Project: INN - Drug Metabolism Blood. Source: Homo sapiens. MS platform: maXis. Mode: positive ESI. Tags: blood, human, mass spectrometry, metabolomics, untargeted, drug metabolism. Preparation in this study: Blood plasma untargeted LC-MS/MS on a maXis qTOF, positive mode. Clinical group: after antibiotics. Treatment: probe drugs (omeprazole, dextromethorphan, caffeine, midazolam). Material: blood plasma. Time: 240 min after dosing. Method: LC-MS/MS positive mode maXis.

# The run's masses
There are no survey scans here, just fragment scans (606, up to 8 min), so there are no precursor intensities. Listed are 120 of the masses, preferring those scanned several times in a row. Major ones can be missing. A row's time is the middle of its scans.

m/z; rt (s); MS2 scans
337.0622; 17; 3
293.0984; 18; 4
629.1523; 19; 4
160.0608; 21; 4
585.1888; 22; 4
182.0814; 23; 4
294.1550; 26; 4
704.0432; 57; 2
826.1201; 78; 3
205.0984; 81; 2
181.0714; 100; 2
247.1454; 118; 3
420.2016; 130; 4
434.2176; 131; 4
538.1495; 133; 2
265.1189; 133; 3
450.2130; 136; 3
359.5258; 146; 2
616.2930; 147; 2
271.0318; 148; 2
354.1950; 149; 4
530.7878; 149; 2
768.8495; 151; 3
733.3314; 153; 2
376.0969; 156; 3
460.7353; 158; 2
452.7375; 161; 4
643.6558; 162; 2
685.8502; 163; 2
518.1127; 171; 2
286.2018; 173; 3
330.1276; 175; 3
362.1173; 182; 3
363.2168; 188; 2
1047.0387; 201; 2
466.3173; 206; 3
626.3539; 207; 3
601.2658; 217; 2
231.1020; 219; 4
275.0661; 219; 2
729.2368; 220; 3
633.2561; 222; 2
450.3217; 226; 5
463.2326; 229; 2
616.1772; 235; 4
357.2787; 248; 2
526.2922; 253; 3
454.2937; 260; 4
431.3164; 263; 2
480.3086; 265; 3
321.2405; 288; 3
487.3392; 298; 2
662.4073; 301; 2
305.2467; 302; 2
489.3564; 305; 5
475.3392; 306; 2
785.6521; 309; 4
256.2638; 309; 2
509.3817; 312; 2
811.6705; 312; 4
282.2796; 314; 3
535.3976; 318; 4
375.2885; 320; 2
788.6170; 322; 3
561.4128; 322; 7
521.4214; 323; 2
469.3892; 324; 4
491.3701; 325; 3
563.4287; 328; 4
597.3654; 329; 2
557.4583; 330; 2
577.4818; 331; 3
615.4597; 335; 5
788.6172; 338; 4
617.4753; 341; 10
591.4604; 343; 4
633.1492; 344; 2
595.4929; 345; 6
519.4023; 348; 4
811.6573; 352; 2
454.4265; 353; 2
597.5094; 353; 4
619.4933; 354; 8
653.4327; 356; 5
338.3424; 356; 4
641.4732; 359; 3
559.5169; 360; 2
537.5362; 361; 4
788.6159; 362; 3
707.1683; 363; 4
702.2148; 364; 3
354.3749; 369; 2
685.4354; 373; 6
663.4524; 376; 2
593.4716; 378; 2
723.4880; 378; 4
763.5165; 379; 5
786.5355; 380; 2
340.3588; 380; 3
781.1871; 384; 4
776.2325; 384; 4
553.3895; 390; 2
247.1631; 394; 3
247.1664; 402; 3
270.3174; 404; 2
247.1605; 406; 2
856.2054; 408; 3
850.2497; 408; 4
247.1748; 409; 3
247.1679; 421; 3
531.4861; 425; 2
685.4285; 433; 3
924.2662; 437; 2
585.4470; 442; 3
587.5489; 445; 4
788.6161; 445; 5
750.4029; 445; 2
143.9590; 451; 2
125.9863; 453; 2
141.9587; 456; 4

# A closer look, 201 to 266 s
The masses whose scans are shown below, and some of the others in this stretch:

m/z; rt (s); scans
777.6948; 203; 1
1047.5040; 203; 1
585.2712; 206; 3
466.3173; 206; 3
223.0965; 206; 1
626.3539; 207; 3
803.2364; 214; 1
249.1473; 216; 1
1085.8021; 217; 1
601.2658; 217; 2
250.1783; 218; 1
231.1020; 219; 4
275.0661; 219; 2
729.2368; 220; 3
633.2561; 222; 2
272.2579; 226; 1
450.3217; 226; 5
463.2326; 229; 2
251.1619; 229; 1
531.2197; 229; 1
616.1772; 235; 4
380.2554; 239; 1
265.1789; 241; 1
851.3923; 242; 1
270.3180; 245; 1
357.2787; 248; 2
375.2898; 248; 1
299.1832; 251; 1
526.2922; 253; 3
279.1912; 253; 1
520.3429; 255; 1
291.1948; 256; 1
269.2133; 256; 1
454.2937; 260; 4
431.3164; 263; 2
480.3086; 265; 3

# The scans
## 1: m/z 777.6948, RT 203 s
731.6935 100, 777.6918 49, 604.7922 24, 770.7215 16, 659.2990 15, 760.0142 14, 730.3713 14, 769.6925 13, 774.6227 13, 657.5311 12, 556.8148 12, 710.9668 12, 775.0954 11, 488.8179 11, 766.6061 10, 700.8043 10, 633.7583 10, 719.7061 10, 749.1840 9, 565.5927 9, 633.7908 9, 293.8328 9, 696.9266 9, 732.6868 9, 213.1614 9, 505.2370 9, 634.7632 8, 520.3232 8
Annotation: Ion formula C47H94NaO6+; adduct and structure open. A better scan would help confirm this. Much of the strong signal is not assigned to this ion.

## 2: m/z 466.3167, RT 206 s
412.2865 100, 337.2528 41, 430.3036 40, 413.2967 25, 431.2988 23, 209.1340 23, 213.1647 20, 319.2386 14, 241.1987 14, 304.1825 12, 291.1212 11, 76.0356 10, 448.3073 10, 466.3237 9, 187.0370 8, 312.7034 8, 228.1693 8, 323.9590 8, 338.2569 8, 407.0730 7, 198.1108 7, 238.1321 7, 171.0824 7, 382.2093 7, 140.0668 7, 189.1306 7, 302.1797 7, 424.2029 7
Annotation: Tentatively glycocholic acid, CC(CCC(=O)NCC(=O)O)C1CCC2C3C(O)CC4CC(O)CCC4(C)C3CC(O)C12C or a related isomer (C26H43NO6, [M+H]+). (p = 0.56).
Peak formulas, by exact mass:
- 171.0824 C12H11O+
- 187.0370 C11H7O3+
- 198.1108 C10H16NO3+
- 209.1340 C16H17+
- 213.1647 C16H21+
- 319.2386 C24H31+
- 337.2528 C24H33O+
- 412.2865 C26H38NO3+ loss of 3 H2O
- 448.3073 C26H42NO5+ loss of H2O
Possible structures for C26H43NO6 [M+H]+ (probability):
- glycocholic acid, CC(CCC(=O)NCC(=O)O)C1CCC2C3C(O)CC4CC(O)CCC4(C)C3CC(O)C12C 26%
- glycohyocholic acid, CC(CCC(=O)NCC(=O)O)C1CCC2C3C(O)C(O)C4CC(O)CCC4(C)C3CCC12C 7%
- CC(CCC(=O)NCC(=O)O)C1CCC2C3(O)CCC4CC(O)CCC4(C)C3CC(O)C12C 6%
- CC(CCC(=O)NCC(=O)O)C1CCC2C3CC(O)C4CC(O)CCC4(C)C3CC(O)C12C 3%
- other 58%

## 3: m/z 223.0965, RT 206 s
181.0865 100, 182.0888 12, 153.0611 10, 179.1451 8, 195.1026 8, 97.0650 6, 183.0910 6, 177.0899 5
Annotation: Ion formula C12H15O4+; adduct and structure open. (p = 1.00).
Peak formulas, by exact mass:
- 97.0650 C6H9O+
- 177.0899 C11H13O2+ loss of CH2O2
- 181.0865 C10H13O3+ loss of C2H2O
- 195.1026 C11H15O3+ loss of CO

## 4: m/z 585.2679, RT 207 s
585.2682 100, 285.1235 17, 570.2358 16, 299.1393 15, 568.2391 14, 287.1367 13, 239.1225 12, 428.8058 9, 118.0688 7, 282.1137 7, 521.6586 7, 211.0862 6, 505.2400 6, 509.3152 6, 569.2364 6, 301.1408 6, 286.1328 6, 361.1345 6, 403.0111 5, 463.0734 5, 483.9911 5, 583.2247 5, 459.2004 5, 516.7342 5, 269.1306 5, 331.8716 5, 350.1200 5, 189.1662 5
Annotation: Tentative composition C33H37N4O6+. A better scan would help confirm this. (p = 0.84).
Peak formulas, by exact mass:
- 211.0862 C13H11N2O+
- 239.1225 C8H19N2O6+
- 282.1137 C17H16NO3+
- 285.1235 C16H17N2O3+
- 286.1328 C19H16N3+
- 299.1393 C17H19N2O3+
- 350.1200 C24H16NO2+
- 361.1345 C25H17N2O+
- 505.2400 C28H33N4O5+ loss of C5H4O
- 568.2391 C33H34N3O6+ loss of NH3
- 569.2364 C32H33N4O6+ loss of CH4
- 585.2682 precursor
Possible structures for C33H36N4O6 [M+H]+ (probability):
- C=CC1=C(C)C(=O)NC1=Cc1[nH]c(Cc2[nH]c(C=C3NC(=O)C(C)=C3C=C)c(C)c2CCC(=O)O)c(CCC(=O)O)c1C 8%
- C=Cc1c(Cc2[nH]c(C=c3[nH]c(O)c(CCC(=O)O)c3=C)c(C)c2C=C)[nH]c(C=c2[nH]c(O)c(CCC(=O)O)c2=C)c1C 5%
- C=Cc1c(O)[nH]c(=Cc2[nH]c(Cc3[nH]c(C=c4[nH]c(O)c(C=C)c4=C)c(C)c3CCC(=O)O)c(CCC(=O)O)c2C)c1=C 4%
- other 83%

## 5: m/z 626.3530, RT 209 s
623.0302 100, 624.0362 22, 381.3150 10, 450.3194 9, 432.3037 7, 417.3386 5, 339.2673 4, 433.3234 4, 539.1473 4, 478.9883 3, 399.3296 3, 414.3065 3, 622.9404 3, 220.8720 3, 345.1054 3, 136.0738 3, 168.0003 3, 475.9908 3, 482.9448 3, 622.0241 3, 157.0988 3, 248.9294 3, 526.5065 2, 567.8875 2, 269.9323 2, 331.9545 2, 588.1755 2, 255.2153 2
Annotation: Tentative composition C32H52NO11+. A better scan would help confirm this. Much of the strong signal is not assigned to this ion.

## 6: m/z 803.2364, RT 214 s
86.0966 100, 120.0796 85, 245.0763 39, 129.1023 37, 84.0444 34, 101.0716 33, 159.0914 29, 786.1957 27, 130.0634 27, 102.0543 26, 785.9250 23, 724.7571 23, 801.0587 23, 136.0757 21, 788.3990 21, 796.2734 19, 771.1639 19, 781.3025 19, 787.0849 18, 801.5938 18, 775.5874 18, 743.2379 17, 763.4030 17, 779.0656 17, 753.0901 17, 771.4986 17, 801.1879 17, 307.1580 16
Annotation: By mass alone: 102.0543 C4H8NO2+, 101.0716 C4H9N2O+, 86.0966 C5H12N+. Commonly read as 86.0966 (leucine or isoleucine immonium), though other structures fit. Formula: undetermined. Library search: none.

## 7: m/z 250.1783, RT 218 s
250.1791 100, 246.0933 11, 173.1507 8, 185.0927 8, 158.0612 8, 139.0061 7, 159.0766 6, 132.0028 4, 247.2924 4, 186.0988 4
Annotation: Tentative composition C15H24NO2+. A better scan would help confirm this.

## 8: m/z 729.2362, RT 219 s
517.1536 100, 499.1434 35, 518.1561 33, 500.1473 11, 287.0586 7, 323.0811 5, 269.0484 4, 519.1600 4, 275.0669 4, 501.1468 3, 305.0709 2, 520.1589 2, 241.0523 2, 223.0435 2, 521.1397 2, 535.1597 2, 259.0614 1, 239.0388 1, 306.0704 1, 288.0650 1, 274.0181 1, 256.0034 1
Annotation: Tentative formulas, best first: C36H41O16+, score 0.22. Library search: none.

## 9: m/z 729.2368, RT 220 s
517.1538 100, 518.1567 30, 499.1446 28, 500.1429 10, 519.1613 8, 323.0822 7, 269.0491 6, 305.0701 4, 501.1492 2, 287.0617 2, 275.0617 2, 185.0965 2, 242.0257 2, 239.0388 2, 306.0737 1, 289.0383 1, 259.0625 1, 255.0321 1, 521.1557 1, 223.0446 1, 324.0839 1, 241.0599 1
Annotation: Tentative formulas, best first: C36H41O16+, score 0.26. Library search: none.

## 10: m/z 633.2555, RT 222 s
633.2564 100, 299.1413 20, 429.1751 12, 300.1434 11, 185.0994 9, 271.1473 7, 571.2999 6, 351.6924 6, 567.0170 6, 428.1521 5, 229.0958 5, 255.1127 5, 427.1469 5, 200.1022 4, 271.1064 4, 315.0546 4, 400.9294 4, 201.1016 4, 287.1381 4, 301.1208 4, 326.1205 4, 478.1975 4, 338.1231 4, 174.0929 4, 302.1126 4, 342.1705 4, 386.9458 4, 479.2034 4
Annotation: Tentative composition C33H37N4O9+. This spectrum alone may not be enough to confirm it. (p = 0.51).
Peak formulas, by exact mass:
- 174.0929 C11H12NO+
- 200.1022 C8H14N3O3+
- 201.1016 C12H13N2O+
- 255.1127 C15H15N2O2+
- 302.1126 C15H16N3O4+
- 342.1705 C20H24NO4+
- 428.1521 C26H22NO5+
- 429.1751 C21H25N4O6+
- 633.2564 precursor

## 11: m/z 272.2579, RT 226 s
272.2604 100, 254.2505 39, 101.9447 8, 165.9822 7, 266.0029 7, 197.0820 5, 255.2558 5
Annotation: Tentative composition C16H34NO2+. (p = 0.87).
Peak formulas, by exact mass:
- 254.2505 C16H32NO+ loss of H2O
- 272.2604 precursor
Possible structures for C16H33NO2 [M+H]+ (probability):
- 3-dehydrohexadecasphinganine, CCCCCCCCCCCCCC(=O)C(N)CO 17%
- other 83%

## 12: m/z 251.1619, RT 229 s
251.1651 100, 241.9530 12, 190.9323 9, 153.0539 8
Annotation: Tentative composition C15H23O3+. A better scan would help confirm this.

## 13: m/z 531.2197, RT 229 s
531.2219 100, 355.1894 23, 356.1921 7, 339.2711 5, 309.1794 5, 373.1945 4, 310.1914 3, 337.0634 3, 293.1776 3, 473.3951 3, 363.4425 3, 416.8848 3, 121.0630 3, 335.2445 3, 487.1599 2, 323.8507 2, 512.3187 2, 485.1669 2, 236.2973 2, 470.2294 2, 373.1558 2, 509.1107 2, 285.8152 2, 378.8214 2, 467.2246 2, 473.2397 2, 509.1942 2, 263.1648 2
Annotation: Ion formula C26H36NaO10+; adduct and structure open. A better scan would help confirm this. (p = 0.95).
Peak formulas, by exact mass:
- 293.1776 C17H25O4+
- 309.1794 C19H26NaO2+
- 373.1945 C20H30NaO5+
- 487.1599 C23H28NaO10+ loss of C3H8
- 531.2219 precursor

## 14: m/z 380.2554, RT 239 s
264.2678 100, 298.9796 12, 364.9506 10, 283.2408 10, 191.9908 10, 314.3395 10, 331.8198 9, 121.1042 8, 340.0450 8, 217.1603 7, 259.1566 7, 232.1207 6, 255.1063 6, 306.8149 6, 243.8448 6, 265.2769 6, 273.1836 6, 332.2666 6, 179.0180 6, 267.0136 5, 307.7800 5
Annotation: Ion formula C18H39NO5P+; adduct and structure open.

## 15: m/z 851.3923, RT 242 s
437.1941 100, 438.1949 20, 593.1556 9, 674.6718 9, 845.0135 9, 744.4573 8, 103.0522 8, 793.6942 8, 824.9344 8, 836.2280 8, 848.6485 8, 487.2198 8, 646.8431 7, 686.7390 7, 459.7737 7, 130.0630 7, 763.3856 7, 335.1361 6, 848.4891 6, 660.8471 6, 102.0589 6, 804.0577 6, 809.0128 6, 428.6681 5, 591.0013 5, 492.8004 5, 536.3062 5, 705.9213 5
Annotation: Tentative composition C48H60NaO12+. A better scan would help confirm this. (p = 0.77).
Peak formulas, by exact mass:
- 335.1361 C14H23O9+

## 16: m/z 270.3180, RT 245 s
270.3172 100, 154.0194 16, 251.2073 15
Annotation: Ion formula C18H40N+; adduct and structure open. A better scan would help confirm this.

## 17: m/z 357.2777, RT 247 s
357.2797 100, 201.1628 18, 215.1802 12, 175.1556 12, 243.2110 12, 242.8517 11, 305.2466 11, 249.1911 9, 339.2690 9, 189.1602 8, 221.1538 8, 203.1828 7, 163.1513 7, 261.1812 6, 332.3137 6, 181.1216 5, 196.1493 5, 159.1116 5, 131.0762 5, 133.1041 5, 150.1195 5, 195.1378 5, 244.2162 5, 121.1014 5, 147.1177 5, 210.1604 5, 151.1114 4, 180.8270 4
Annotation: Tentative composition C24H37O2+.

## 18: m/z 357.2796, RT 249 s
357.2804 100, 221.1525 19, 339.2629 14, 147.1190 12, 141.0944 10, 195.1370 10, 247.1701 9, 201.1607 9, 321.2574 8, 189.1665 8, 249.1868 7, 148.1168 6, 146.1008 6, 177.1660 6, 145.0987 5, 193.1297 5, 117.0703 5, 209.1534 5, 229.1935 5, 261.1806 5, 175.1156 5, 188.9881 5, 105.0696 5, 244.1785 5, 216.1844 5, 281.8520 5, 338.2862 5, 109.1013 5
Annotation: Tentative composition C24H37O2+.

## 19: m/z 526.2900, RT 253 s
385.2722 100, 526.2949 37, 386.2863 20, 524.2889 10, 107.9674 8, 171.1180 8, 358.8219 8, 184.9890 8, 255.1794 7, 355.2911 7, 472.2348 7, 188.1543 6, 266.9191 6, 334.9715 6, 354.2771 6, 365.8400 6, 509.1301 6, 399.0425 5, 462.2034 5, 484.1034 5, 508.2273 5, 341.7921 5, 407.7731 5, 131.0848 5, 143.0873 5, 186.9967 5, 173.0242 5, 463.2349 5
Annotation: Tentative composition C27H45NO7P+.

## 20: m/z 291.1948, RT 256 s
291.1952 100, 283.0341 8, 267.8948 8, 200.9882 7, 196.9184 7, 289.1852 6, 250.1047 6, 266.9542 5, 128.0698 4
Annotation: Tentative composition C16H28NaO3+. Another ion of the same compound would help confirm this.

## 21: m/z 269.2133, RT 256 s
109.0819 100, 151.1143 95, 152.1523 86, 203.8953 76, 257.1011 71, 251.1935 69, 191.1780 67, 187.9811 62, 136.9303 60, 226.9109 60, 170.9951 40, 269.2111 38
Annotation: Tentative composition C16H29O3+. A better scan would help confirm this. Much of the strong signal is not assigned to this ion.

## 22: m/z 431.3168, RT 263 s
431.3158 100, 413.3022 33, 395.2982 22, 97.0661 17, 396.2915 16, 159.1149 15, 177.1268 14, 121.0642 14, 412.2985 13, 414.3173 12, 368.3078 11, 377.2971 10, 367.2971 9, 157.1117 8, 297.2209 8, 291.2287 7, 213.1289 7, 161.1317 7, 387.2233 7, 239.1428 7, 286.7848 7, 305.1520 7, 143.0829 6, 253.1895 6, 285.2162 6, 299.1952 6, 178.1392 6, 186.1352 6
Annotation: Tentative composition C27H43O4+. (p = 0.84).
Peak formulas, by exact mass:
- 97.0661 C6H9O+
- 121.0642 C8H9O+
- 161.1317 C12H17+
- 177.1268 C12H17O+
- 213.1289 C15H17O+
- 291.2287 C19H31O2+
- 297.2209 C21H29O+
- 367.2971 C26H39O+ loss of CH2O2 + H2O
- 395.2982 C27H39O2+ loss of 2 H2O
- 413.3022 C27H41O3+ loss of H2O
- 431.3158 precursor

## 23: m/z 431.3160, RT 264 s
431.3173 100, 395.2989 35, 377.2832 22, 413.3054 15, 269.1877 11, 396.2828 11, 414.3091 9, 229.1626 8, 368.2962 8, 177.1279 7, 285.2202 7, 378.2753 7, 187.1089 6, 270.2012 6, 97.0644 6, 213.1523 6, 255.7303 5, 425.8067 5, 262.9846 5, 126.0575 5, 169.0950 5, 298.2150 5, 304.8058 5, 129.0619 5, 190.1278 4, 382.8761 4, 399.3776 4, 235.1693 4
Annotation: Tentative composition C27H43O4+.

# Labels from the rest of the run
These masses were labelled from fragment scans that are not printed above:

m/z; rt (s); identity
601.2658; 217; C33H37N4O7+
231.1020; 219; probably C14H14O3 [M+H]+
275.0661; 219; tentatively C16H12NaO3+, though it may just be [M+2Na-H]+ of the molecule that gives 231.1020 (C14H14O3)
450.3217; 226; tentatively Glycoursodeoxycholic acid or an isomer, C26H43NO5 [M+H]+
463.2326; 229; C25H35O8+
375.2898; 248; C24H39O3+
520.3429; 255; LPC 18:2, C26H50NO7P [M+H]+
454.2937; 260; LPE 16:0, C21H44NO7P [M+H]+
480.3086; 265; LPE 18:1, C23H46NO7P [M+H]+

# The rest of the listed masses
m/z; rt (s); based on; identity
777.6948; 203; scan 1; probably C47H94NaO6+ (the spectrum may be mixed)
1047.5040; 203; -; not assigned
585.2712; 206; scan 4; tentatively C33H37N4O6+
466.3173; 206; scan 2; tentatively glycocholic acid or an isomer, C26H43NO6 [M+H]+
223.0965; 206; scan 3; C12H15O4+
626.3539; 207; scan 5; tentatively C32H52NO11+ (the spectrum may be mixed)
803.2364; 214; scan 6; not assigned
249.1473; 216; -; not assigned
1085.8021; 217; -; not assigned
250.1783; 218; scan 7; tentatively C15H24NO2+
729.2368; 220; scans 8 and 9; not assigned
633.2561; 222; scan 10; tentatively C33H37N4O9+
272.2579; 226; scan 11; tentatively C16H34NO2+
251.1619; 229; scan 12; tentatively C15H23O3+
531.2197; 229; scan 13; probably C26H36NaO10+
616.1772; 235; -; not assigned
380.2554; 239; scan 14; probably C18H39NO5P+
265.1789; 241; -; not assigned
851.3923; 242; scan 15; tentatively C48H60NaO12+
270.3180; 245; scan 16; probably C18H40N+
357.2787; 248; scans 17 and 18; tentatively C24H37O2+
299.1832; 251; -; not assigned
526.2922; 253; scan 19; tentatively C27H45NO7P+
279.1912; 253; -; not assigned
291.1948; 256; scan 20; tentatively C16H28NaO3+
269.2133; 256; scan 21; tentatively C16H29O3+ (the spectrum may be mixed)
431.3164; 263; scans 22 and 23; tentatively C27H43O4+